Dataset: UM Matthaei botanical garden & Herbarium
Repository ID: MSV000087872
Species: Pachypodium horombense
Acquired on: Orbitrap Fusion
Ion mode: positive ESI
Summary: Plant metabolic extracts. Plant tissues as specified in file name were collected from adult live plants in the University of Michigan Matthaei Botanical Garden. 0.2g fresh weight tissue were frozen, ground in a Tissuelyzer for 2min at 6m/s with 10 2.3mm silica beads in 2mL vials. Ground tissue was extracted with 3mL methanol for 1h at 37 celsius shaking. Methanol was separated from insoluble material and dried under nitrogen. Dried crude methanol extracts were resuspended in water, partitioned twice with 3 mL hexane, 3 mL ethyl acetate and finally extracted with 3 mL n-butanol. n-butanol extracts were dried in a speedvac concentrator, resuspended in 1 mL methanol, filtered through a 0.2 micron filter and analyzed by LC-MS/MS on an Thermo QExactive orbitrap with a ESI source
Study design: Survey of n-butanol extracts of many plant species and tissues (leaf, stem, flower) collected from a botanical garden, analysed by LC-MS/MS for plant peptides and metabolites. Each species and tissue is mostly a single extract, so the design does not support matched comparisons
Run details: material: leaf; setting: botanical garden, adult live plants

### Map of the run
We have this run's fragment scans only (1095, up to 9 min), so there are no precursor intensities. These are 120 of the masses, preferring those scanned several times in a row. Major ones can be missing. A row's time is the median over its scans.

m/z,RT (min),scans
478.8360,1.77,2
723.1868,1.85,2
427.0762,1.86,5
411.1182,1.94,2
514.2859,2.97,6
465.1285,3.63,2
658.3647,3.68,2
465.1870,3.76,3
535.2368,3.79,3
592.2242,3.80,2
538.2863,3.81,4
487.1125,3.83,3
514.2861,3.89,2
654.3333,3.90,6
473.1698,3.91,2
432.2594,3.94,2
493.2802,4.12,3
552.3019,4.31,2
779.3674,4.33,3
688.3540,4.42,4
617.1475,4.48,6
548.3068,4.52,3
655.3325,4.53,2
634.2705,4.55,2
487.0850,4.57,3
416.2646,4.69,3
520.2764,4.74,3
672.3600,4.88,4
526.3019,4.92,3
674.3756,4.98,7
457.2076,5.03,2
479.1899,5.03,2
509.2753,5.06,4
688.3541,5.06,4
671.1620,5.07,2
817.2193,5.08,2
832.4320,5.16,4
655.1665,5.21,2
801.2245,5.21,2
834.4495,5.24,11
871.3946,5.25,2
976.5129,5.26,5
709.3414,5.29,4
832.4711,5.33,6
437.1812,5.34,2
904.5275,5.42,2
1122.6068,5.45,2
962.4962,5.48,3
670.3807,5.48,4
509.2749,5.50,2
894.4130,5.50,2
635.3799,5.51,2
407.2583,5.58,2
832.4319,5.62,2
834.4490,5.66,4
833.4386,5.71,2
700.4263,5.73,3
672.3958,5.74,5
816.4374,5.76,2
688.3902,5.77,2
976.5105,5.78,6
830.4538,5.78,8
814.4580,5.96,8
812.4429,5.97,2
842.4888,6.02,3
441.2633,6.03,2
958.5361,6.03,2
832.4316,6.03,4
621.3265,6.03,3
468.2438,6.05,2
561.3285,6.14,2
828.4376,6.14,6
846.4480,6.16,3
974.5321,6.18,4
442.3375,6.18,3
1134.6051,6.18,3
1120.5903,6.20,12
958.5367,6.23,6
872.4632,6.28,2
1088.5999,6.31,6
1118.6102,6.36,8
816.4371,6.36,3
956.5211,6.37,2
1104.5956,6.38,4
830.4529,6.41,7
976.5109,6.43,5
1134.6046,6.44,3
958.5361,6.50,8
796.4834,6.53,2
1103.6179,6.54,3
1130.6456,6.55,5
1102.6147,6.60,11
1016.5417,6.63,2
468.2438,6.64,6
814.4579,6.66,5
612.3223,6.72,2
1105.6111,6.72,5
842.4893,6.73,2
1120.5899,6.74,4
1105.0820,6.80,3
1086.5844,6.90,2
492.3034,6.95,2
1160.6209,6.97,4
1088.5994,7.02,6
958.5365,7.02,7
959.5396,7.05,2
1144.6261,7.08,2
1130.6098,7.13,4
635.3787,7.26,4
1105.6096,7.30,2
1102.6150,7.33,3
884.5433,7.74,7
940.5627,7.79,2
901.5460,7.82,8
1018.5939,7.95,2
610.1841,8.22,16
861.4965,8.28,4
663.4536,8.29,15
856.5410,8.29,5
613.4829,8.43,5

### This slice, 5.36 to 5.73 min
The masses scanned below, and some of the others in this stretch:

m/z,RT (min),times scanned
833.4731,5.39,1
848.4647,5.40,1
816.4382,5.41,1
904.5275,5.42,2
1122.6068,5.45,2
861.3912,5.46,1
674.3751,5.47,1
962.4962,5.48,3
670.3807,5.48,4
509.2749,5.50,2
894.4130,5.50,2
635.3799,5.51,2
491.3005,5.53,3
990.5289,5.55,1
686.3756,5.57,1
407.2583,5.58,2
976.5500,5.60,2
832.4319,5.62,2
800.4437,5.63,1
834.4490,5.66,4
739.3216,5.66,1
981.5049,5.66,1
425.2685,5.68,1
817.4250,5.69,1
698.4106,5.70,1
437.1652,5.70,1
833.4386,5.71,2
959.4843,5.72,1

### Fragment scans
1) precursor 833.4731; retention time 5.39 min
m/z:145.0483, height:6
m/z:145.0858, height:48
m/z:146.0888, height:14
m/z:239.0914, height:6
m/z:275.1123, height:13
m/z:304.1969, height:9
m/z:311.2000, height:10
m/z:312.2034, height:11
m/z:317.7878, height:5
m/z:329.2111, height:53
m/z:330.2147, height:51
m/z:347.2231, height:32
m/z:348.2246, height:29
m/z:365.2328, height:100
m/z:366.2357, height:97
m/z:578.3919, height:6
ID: Ion C41H70NO16+, likely [M+NH4]+ of C41H66O16; structure open. The selected precursor is its M+1 isotope peak. Confidence 0.87.

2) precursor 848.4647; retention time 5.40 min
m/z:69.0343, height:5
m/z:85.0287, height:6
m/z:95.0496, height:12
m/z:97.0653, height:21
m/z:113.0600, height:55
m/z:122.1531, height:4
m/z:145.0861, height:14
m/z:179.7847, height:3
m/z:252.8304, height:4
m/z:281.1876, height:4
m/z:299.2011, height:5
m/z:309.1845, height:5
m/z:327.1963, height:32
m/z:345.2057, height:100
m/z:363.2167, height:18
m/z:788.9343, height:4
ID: Ion C41H70NO17+, likely [M+NH4]+ of C41H66O17; structure open. Confidence 0.79.
Peaks:
  69.0343 C4H5O+
  85.0287 C4H5O2+
  95.0496 C6H7O+
  97.0653 C6H9O+
  113.0600 C6H9O2+
  145.0861 C7H13O3+
  299.2011 C20H27O2+
  309.1845 C21H25O2+
  327.1963 C21H27O3+
  345.2057 C21H29O4+
  363.2167 C21H31O5+
Possible structures for C41H66O17 [M+NH4]+ (probability):
  COC1CC(OC2CCC3(O)C(=CCC4(O)C3CC(O)C3(C)C(O)(C(C)=O)CCC43O)C2)OC(C)C1OC1CC(OC)C(OC2OC(C)C(O)C(OC)C2O)C(C)O1 12%
  something else 88%

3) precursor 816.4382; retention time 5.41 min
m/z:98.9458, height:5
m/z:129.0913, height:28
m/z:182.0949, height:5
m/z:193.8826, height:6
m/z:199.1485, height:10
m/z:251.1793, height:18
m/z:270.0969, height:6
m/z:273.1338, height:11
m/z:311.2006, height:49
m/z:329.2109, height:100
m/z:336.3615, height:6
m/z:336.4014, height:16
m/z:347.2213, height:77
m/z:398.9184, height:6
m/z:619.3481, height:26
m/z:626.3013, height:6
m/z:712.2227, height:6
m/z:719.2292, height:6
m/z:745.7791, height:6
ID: Ion C40H66NO16+, likely [M+NH4]+ of C40H62O16; structure open. Confidence 0.72.
Peaks:
  129.0913 C7H13O2+
  199.1485 C15H19+
  251.1793 C19H23+
  270.0969 C12H16NO6+
  273.1338 C13H21O6+
  311.2006 C21H27O2+
  329.2109 C21H29O3+
  336.3615 C23H46N+
  347.2213 C21H31O4+
  619.3481 C34H51O10+
  626.3013 C27H48NO15+

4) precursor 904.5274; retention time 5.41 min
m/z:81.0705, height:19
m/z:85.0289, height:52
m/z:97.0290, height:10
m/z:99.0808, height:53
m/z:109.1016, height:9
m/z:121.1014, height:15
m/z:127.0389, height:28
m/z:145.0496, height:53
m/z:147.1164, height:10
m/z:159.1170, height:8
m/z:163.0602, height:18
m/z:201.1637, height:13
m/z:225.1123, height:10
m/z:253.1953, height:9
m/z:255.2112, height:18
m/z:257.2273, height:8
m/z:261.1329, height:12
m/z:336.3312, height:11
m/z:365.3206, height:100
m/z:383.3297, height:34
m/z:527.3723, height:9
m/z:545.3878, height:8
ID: Ion C45H78NO17+, likely [M+NH4]+ of C45H74O17; structure open. Confidence 0.92.
Peaks:
  81.0705 C6H9+
  85.0289 C4H5O2+
  97.0290 C5H5O2+
  99.0808 C6H11O+
  109.1016 C8H13+
  121.1014 C9H13+
  127.0389 C6H7O3+
  145.0496 C6H9O4+
  147.1164 C11H15+
  159.1170 C12H15+
  163.0602 C6H11O5+
  201.1637 C15H21+
  225.1123 C12H17O4+
  253.1953 C19H25+
  255.2112 C19H27+
  257.2273 C19H29+
  261.1329 C12H21O6+
  365.3206 C27H41+
  383.3297 C27H43O+
  527.3723 C33H51O5+

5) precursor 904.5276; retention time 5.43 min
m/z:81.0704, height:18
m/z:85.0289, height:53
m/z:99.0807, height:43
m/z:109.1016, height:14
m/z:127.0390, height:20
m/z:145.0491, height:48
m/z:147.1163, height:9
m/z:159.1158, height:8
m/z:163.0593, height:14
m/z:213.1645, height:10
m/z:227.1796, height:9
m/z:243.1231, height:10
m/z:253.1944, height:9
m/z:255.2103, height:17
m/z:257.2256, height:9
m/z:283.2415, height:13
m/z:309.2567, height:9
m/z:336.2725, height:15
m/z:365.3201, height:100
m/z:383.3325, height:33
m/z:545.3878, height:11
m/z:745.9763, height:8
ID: Ion C45H78NO17+, likely [M+NH4]+ of C45H74O17; structure open. Confidence 0.92. Class: Steroids and steroid derivatives.
Peaks:
  81.0704 C6H9+
  85.0289 C4H5O2+
  99.0807 C6H11O+
  109.1016 C8H13+
  127.0390 C6H7O3+
  145.0491 C6H9O4+
  147.1163 C11H15+
  163.0593 C6H11O5+
  213.1645 C16H21+
  227.1796 C17H23+
  243.1231 C12H19O5+
  253.1944 C19H25+
  255.2103 C19H27+
  257.2256 C19H29+
  283.2415 C21H31+
  309.2567 C23H33+
  365.3201 C27H41+
  383.3325 C27H43O+

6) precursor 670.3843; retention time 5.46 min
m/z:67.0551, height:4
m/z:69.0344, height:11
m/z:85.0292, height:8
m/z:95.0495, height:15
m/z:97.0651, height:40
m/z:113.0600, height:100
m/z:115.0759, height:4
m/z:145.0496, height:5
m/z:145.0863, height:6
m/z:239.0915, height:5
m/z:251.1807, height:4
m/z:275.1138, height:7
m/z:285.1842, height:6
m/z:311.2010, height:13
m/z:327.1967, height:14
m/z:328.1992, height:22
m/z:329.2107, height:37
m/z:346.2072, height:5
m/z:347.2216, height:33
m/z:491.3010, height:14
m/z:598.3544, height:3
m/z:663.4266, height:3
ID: Ion C34H56NO12+, likely [M+NH4]+ of C34H52O12; structure open. Confidence 0.97.
Peaks:
  69.0344 C4H5O+
  85.0292 C4H5O2+
  95.0495 C6H7O+
  97.0651 C6H9O+
  113.0600 C6H9O2+
  145.0496 C6H9O4+
  145.0863 C7H13O3+
  239.0915 C12H15O5+
  275.1138 C12H19O7+
  285.1842 C19H25O2+
  311.2010 C21H27O2+
  327.1967 C21H27O3+
  329.2107 C21H29O3+
  347.2216 C21H31O4+
  491.3010 C28H43O7+

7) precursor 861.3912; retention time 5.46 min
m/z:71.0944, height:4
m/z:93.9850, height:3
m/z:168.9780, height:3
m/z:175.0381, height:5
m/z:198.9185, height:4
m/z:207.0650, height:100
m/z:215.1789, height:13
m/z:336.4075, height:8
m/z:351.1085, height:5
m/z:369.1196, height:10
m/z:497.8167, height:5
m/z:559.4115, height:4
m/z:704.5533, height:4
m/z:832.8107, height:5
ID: Ion formula probably C44H61O17+. Confidence 0.64.
Peaks:
  207.0650 C11H11O4+
  215.1789 C16H23+
  351.1085 C17H19O8+
  369.1196 C17H21O9+

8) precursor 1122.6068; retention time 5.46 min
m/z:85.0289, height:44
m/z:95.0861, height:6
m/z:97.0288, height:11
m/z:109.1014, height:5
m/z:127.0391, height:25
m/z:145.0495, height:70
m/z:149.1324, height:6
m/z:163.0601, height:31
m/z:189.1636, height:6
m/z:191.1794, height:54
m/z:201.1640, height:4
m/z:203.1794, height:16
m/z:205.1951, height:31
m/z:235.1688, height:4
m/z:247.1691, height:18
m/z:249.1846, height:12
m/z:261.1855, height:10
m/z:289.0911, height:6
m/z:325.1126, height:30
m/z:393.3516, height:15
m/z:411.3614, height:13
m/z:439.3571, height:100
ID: Ion C54H92NO23+, likely [M+NH4]+ of C54H88O23; structure open. Confidence 0.96. Class: Prenol lipids.
Peaks:
  85.0289 C4H5O2+
  95.0861 C7H11+
  97.0288 C5H5O2+
  109.1014 C8H13+
  127.0391 C6H7O3+
  145.0495 C6H9O4+
  149.1324 C11H17+
  163.0601 C6H11O5+
  189.1636 C14H21+
  191.1794 C14H23+
  201.1640 C15H21+
  203.1794 C15H23+
  205.1951 C15H25+
  247.1691 C16H23O2+
  249.1846 C16H25O2+
  261.1855 C17H25O2+
  289.0911 C12H17O8+
  325.1126 C12H21O10+
  393.3516 C29H45+
  411.3614 C29H47O+
  439.3571 C30H47O2+
Possible structures for C54H88O23 [M+NH4]+ (probability):
  Calenduloside D, CC1(C)CCC2(C(=O)OC3OC(CO)C(O)C(O)C3O)CCC3(C)C(=CCC4C5(C)CCC(OC6OC(CO)C(O)C(OC7OC(CO)C(O)C(O)C7O)C6OC6OC(CO)C(O)C(O)C6O)C(C)(C)C5CCC43C)C2C1 18%
  CC1(C)CCC2(C(=O)O)CCC3(C)C(=CCC4C5(C)CCC(OC6OC(CO)C(O)C(OC7OC(CO)C(O)C(OC8OC(CO)C(O)C(O)C8O)C7O)C6OC6OC(CO)C(O)C(O)C6O)C(C)(C)C5CCC43C)C2C1 (in silico) 5%
  CC1(C)CCC2(C(=O)OC3OC(CO)C(O)C(O)C3OC3OC(CO)C(O)C(O)C3O)CCC3(C)C(=CCC4C5(C)CCC(OC6OC(CO)C(O)C(O)C6OC6OC(CO)C(O)C(O)C6O)C(C)(C)C5CCC43C)C2C1 4%
  something else 73%

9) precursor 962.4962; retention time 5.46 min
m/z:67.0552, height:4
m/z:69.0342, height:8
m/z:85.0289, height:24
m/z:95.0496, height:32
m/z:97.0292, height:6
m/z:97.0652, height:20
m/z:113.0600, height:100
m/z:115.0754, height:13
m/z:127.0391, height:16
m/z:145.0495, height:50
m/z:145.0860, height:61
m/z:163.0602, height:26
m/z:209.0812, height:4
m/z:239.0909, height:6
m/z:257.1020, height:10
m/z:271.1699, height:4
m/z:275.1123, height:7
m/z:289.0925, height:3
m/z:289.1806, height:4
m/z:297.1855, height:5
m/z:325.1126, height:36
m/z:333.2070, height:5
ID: Ion C46H76NO20+, likely [M+NH4]+ of C46H72O20; structure open. Confidence 0.97. Class: Organooxygen compounds.
Peaks:
  67.0552 C5H7+
  69.0342 C4H5O+
  85.0289 C4H5O2+
  95.0496 C6H7O+
  97.0292 C5H5O2+
  97.0652 C6H9O+
  113.0600 C6H9O2+
  115.0754 C6H11O2+
  127.0391 C6H7O3+
  145.0495 C6H9O4+
  145.0860 C7H13O3+
  163.0602 C6H11O5+
  209.0812 C11H13O4+
  239.0909 C12H15O5+
  257.1020 C12H17O6+
  271.1699 C18H23O2+
  275.1123 C12H19O7+
  297.1855 C20H25O2+
  325.1126 C12H21O10+
  333.2070 C20H29O4+

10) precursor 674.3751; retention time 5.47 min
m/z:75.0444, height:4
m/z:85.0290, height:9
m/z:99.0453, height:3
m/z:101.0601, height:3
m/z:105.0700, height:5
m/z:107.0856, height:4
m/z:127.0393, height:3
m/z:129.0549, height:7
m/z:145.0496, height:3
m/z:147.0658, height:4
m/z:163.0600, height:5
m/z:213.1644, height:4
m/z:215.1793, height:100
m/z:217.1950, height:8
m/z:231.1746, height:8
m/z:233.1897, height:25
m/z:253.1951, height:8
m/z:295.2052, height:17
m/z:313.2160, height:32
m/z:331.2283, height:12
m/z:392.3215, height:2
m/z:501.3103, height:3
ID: Ion C33H56NO13+, likely [M+NH4]+ of C33H52O13; structure open. Confidence 0.91. Class: Steroids and steroid derivatives.
Peaks:
  75.0444 C3H7O2+
  85.0290 C4H5O2+
  105.0700 C8H9+
  107.0856 C8H11+
  129.0549 C6H9O3+
  163.0600 C6H11O5+
  215.1793 C16H23+
  217.1950 C16H25+
  231.1746 C16H23O+
  233.1897 C16H25O+
  253.1951 C19H25+
  295.2052 C21H27O+
  313.2160 C21H29O2+
  331.2283 C21H31O3+

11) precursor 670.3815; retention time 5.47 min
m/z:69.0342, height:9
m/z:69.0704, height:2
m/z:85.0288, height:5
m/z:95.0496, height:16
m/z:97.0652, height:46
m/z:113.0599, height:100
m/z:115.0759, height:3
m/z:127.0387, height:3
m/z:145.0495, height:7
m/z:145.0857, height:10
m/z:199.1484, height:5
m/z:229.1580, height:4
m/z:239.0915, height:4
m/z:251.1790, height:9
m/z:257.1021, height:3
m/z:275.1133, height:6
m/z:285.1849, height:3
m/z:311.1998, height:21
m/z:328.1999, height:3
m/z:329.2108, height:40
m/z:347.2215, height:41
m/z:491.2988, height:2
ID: Level 3: related to the [M+NH4]+ ion of Boivinide c, COC1CC(OC2CCC3(C=O)C(CCC4C3CCC3(C)C(C5=CC(=O)OC5)CCC43O)C2)OC(C)C1OC1OC(CO)C(O)C(O)C1O, with -C2H2O (-42.0106 Da). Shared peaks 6, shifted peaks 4. That gives C34H52O12 ([M+NH4]+). The scaffold is a hypothesis.
Peaks:
  69.0342 C4H5O+
  95.0496 C6H7O+
  97.0652 C6H9O+
  113.0599 C6H9O2+
  145.0857 C7H13O3+
  275.1133 C12H19O7+
  311.1998 C21H27O2+
  329.2108 C21H29O3+
  347.2215 C21H31O4+

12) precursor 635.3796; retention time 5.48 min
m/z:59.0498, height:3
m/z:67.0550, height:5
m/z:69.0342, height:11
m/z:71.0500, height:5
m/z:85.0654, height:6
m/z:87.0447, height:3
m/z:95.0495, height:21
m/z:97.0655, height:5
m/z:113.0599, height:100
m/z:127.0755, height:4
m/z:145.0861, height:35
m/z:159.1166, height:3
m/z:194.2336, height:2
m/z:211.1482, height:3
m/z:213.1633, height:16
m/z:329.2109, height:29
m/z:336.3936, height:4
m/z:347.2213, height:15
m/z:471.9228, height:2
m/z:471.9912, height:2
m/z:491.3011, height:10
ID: [M+H]+ of C35H54O10; a weak lead is COC1CC(OC2C(C)OC(OC3CCC4(C)C(=CCC5C4CCC46C(=O)OC(C)C4CCC56O)C3)CC2OC)OC(C)C1O or something close to it. Confidence 0.51. Class: Steroids and steroid derivatives.
Peaks:
  67.0550 C5H7+
  69.0342 C4H5O+
  71.0500 C4H7O+
  85.0654 C5H9O+
  95.0495 C6H7O+
  97.0655 C6H9O+
  113.0599 C6H9O2+
  145.0861 C7H13O3+
  213.1633 C16H21+
  329.2109 C21H29O3+
  347.2213 C21H31O4+
  491.3011 C28H43O7+
Possible structures for C35H54O10 [M+H]+ (probability):
  COC1CC(OC2C(C)OC(OC3CCC4(C)C(=CCC5C4CCC46C(=O)OC(C)C4CCC56O)C3)CC2OC)OC(C)C1O 30%
  something else 70%

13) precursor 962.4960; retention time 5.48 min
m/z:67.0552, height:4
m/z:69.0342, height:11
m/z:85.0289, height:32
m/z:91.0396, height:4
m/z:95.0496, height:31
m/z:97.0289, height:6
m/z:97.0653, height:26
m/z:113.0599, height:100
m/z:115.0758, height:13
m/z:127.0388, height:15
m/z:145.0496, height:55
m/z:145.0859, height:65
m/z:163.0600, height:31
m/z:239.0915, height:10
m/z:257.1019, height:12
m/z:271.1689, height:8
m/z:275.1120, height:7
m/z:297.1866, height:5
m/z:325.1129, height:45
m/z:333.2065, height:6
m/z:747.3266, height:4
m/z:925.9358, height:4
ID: Ion C46H76NO20+, likely [M+NH4]+ of C46H72O20; structure open. Confidence 0.97. Class: Organooxygen compounds.
Peaks:
  69.0342 C4H5O+
  85.0289 C4H5O2+
  91.0396 C3H7O3+
  95.0496 C6H7O+
  97.0289 C5H5O2+
  97.0653 C6H9O+
  113.0599 C6H9O2+
  115.0758 C6H11O2+
  127.0388 C6H7O3+
  145.0496 C6H9O4+
  145.0859 C7H13O3+
  163.0600 C6H11O5+
  239.0915 C12H15O5+
  257.1019 C12H17O6+
  271.1689 C18H23O2+
  275.1120 C12H19O7+
  297.1866 C20H25O2+
  325.1129 C12H21O10+
  333.2065 C20H29O4+
  747.3266 C31H55O20+

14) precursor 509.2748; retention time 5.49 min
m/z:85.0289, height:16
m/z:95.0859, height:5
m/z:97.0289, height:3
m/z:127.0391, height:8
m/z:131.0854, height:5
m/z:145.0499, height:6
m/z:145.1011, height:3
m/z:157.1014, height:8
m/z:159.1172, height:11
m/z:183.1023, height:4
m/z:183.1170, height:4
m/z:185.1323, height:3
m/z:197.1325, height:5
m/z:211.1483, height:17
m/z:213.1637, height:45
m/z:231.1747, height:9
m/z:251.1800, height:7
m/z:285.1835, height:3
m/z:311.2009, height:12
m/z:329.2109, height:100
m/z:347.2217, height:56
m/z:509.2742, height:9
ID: Ion C27H41O9+, likely [M+H]+ of C27H40O9; structure open. Confidence 0.83.
Peaks:
  85.0289 C4H5O2+
  95.0859 C7H11+
  127.0391 C6H7O3+
  131.0854 C10H11+
  145.0499 C6H9O4+
  157.1014 C12H13+
  159.1172 C12H15+
  183.1023 C10H15O3+
  197.1325 C15H17+
  211.1483 C16H19+
  213.1637 C16H21+
  231.1747 C16H23O+
  251.1800 C19H23+
  311.2009 C21H27O2+
  329.2109 C21H29O3+
  347.2217 C21H31O4+
  509.2742 C27H41O9+ (precursor)

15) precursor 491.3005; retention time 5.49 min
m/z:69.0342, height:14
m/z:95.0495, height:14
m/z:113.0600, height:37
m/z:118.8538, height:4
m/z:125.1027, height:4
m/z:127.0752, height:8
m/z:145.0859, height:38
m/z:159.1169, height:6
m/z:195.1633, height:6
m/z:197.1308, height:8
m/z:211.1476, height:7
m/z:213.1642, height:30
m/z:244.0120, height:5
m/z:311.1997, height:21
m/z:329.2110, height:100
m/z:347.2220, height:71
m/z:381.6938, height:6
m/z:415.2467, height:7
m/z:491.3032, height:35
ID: The ion is C28H43O7+. Possibly formed in the source. Confidence 1.00.
Peaks:
  69.0342 C4H5O+
  95.0495 C6H7O+
  113.0600 C6H9O2+
  127.0752 C7H11O2+
  145.0859 C7H13O3+
  159.1169 C12H15+
  211.1476 C16H19+
  213.1642 C16H21+
  311.1997 C21H27O2+
  329.2110 C21H29O3+
  347.2220 C21H31O4+
  415.2467 C25H35O5+
  491.3032 C28H43O7+ (precursor)

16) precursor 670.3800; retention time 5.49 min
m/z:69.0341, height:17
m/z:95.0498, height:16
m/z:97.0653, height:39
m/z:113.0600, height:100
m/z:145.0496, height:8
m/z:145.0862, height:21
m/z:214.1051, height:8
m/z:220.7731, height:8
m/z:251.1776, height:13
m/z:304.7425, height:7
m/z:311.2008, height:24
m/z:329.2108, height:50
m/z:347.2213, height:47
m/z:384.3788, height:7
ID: Level 3: related to the [M+NH4]+ ion of Boivinide c, COC1CC(OC2CCC3(C=O)C(CCC4C3CCC3(C)C(C5=CC(=O)OC5)CCC43O)C2)OC(C)C1OC1OC(CO)C(O)C(O)C1O, with -C2H2O (-42.0106 Da). 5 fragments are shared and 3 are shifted. That gives C34H52O12 ([M+NH4]+). The scaffold is a hypothesis.
Peaks:
  69.0341 C4H5O+
  95.0498 C6H7O+
  97.0653 C6H9O+
  113.0600 C6H9O2+
  145.0862 C7H13O3+
  311.2008 C21H27O2+
  329.2108 C21H29O3+
  347.2213 C21H31O4+

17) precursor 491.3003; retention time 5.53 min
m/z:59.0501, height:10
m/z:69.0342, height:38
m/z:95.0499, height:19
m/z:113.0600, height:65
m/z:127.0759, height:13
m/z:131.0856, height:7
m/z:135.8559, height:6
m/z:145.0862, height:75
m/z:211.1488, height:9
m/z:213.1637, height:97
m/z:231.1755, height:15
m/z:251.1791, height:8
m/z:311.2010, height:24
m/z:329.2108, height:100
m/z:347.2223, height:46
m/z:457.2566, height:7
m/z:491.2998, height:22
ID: The ion is C28H43O7+. Confidence 1.00.
Peaks:
  59.0501 C3H7O+
  69.0342 C4H5O+
  95.0499 C6H7O+
  113.0600 C6H9O2+
  127.0759 C7H11O2+
  131.0856 C10H11+
  145.0862 C7H13O3+
  211.1488 C16H19+
  213.1637 C16H21+
  231.1755 C16H23O+
  251.1791 C19H23+
  311.2010 C21H27O2+
  329.2108 C21H29O3+
  347.2223 C21H31O4+
  457.2566 C27H37O6+
  491.2998 C28H43O7+ (precursor)

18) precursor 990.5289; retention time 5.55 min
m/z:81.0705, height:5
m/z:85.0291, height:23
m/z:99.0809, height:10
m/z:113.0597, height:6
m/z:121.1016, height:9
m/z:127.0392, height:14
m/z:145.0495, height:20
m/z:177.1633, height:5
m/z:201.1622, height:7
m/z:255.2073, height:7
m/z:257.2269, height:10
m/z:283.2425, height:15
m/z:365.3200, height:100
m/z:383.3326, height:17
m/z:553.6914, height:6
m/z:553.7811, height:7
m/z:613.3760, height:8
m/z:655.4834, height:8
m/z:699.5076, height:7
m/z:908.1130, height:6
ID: Ion C48H80NO20+, likely [M+NH4]+ of C48H76O20; structure open. Confidence 0.72.
Peaks:
  81.0705 C6H9+
  85.0291 C4H5O2+
  99.0809 C6H11O+
  113.0597 C6H9O2+
  121.1016 C9H13+
  127.0392 C6H7O3+
  145.0495 C6H9O4+
  177.1633 C13H21+
  257.2269 C19H29+
  283.2425 C21H31+
  365.3200 C27H41+
  383.3326 C27H43O+
  613.3760 C36H53O8+

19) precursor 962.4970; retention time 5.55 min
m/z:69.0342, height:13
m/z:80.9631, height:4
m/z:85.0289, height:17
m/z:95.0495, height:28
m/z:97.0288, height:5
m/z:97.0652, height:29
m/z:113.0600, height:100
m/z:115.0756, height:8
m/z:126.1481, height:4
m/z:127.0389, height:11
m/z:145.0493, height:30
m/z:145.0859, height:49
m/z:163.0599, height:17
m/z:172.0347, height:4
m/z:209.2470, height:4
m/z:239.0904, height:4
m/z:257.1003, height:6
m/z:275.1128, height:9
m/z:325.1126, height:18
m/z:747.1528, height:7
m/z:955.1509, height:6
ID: Ion C46H76NO20+, likely [M+NH4]+ of C46H72O20; structure open. Confidence 0.97. Class: Organooxygen compounds.
Peaks:
  69.0342 C4H5O+
  85.0289 C4H5O2+
  95.0495 C6H7O+
  97.0288 C5H5O2+
  97.0652 C6H9O+
  113.0600 C6H9O2+
  115.0756 C6H11O2+
  127.0389 C6H7O3+
  145.0493 C6H9O4+
  145.0859 C7H13O3+
  163.0599 C6H11O5+
  239.0904 C12H15O5+
  275.1128 C12H19O7+
  325.1126 C12H21O10+

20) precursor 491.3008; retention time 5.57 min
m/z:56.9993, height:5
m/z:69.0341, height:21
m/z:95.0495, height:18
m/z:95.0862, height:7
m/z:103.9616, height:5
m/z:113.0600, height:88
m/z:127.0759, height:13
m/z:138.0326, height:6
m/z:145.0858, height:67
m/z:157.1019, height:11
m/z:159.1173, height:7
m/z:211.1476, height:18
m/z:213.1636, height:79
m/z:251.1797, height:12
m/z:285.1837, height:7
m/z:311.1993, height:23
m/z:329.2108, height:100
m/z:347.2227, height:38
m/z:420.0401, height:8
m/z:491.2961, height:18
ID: The ion is C28H43O7+. Confidence 1.00.
Peaks:
  69.0341 C4H5O+
  95.0495 C6H7O+
  95.0862 C7H11+
  113.0600 C6H9O2+
  127.0759 C7H11O2+
  145.0858 C7H13O3+
  157.1019 C12H13+
  159.1173 C12H15+
  211.1476 C16H19+
  213.1636 C16H21+
  251.1797 C19H23+
  285.1837 C19H25O2+
  311.1993 C21H27O2+
  329.2108 C21H29O3+
  347.2227 C21H31O4+
  491.2961 C28H43O7+ (precursor)

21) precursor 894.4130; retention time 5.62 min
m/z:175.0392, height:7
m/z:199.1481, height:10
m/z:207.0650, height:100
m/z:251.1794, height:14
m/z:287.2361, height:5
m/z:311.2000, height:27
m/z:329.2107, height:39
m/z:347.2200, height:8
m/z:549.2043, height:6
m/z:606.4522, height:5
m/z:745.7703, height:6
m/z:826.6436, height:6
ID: Ion C44H64NO18+, likely [M+NH4]+ of C44H60O18; structure open. Confidence 0.88. Class: Steroids and steroid derivatives.
Peaks:
  175.0392 C10H7O3+
  199.1481 C15H19+
  207.0650 C11H11O4+
  251.1794 C19H23+
  287.2361 C20H31O+
  311.2000 C21H27O2+
  329.2107 C21H29O3+
  549.2043 C20H37O17+
  606.4522 C39H60NO4+

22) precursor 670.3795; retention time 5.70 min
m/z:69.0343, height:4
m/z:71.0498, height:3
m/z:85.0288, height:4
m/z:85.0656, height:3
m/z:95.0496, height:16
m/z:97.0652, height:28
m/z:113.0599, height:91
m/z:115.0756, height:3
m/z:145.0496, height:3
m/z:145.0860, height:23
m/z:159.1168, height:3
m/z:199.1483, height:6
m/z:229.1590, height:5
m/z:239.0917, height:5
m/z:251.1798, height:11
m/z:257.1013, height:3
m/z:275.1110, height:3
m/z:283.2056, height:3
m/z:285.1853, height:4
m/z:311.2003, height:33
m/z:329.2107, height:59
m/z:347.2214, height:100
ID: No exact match. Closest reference: Boivinide c, COC1CC(OC2CCC3(C=O)C(CCC4C3CCC3(C)C(C5=CC(=O)OC5)CCC43O)C2)OC(C)C1OC1OC(CO)C(O)C(O)C1O ([M+NH4]+ 712.3903), shifted by -42.0106 (-C2H2O). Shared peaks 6, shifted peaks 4. Likely C34H52O12, observed as [M+NH4]+. Treat the relationship as a lead only.
Peaks:
  69.0343 C4H5O+
  71.0498 C4H7O+
  95.0496 C6H7O+
  97.0652 C6H9O+
  113.0599 C6H9O2+
  145.0860 C7H13O3+
  283.2056 C20H27O+
  311.2003 C21H27O2+
  329.2107 C21H29O3+
  347.2214 C21H31O4+

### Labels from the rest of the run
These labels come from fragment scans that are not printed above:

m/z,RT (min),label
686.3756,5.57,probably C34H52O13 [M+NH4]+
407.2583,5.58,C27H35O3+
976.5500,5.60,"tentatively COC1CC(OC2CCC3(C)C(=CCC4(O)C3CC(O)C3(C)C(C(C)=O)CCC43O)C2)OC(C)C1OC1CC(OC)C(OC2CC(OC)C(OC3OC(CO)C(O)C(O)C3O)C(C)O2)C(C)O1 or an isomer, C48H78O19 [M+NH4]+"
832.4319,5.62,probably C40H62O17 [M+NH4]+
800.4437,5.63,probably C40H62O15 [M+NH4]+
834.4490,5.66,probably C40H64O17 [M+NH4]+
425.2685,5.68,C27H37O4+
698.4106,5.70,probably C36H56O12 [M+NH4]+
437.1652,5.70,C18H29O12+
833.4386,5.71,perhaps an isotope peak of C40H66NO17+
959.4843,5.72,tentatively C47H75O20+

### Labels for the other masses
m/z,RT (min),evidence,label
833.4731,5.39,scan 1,perhaps an isotope peak of C41H70NO16+
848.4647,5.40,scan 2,probably C41H66O17 [M+NH4]+
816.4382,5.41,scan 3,probably C40H62O16 [M+NH4]+
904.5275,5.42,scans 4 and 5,probably C45H74O17 [M+NH4]+
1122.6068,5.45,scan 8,probably C54H88O23 [M+NH4]+
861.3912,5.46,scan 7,tentatively C44H61O17+
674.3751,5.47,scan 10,probably C33H52O13 [M+NH4]+
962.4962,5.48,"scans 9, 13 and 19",probably C46H72O20 [M+NH4]+
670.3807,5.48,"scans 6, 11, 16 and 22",probably C34H52O12 [M+NH4]+
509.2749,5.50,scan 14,probably C27H40O9 [M+H]+
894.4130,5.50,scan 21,probably C44H60O18 [M+NH4]+
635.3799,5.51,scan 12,"tentatively COC1CC(OC2C(C)OC(OC3CCC4(C)C(=CCC5C4CCC46C(=O)OC(C)C4CCC56O)C3)CC2OC)OC(C)C1O or an isomer, C35H54O10 [M+H]+"
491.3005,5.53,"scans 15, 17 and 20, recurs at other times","C28H43O7+ (perhaps background, or a peak's tail)"
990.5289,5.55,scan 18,probably C48H76O20 [M+NH4]+
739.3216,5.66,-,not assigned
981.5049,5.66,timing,probably [M+Na]+ of the molecule that gives 976.5500 (C48H78O19)
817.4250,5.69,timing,probably [M+H]+ of the molecule that gives 834.4490 (C40H64O17)

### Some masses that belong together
- At 5.60 min, 2 masses probably come from one molecule, tentatively COC1CC(OC2CCC3(C)C(=CCC4(O)C3CC(O)C3(C)C(C(C)=O)CCC43O)C2)OC(C)C1OC1CC(OC)C(OC2CC(OC)C(OC3OC(CO)C(O)C(O)C3O)C(C)O2)C(C)O1 or an isomer (C48H78O19): 976.5500 [M+NH4]+ and 981.5049 [M+Na]+.
- At 5.66 min, 2 masses probably come from one molecule, C40H64O17: 834.4490 [M+NH4]+ and 817.4250 [M+H]+.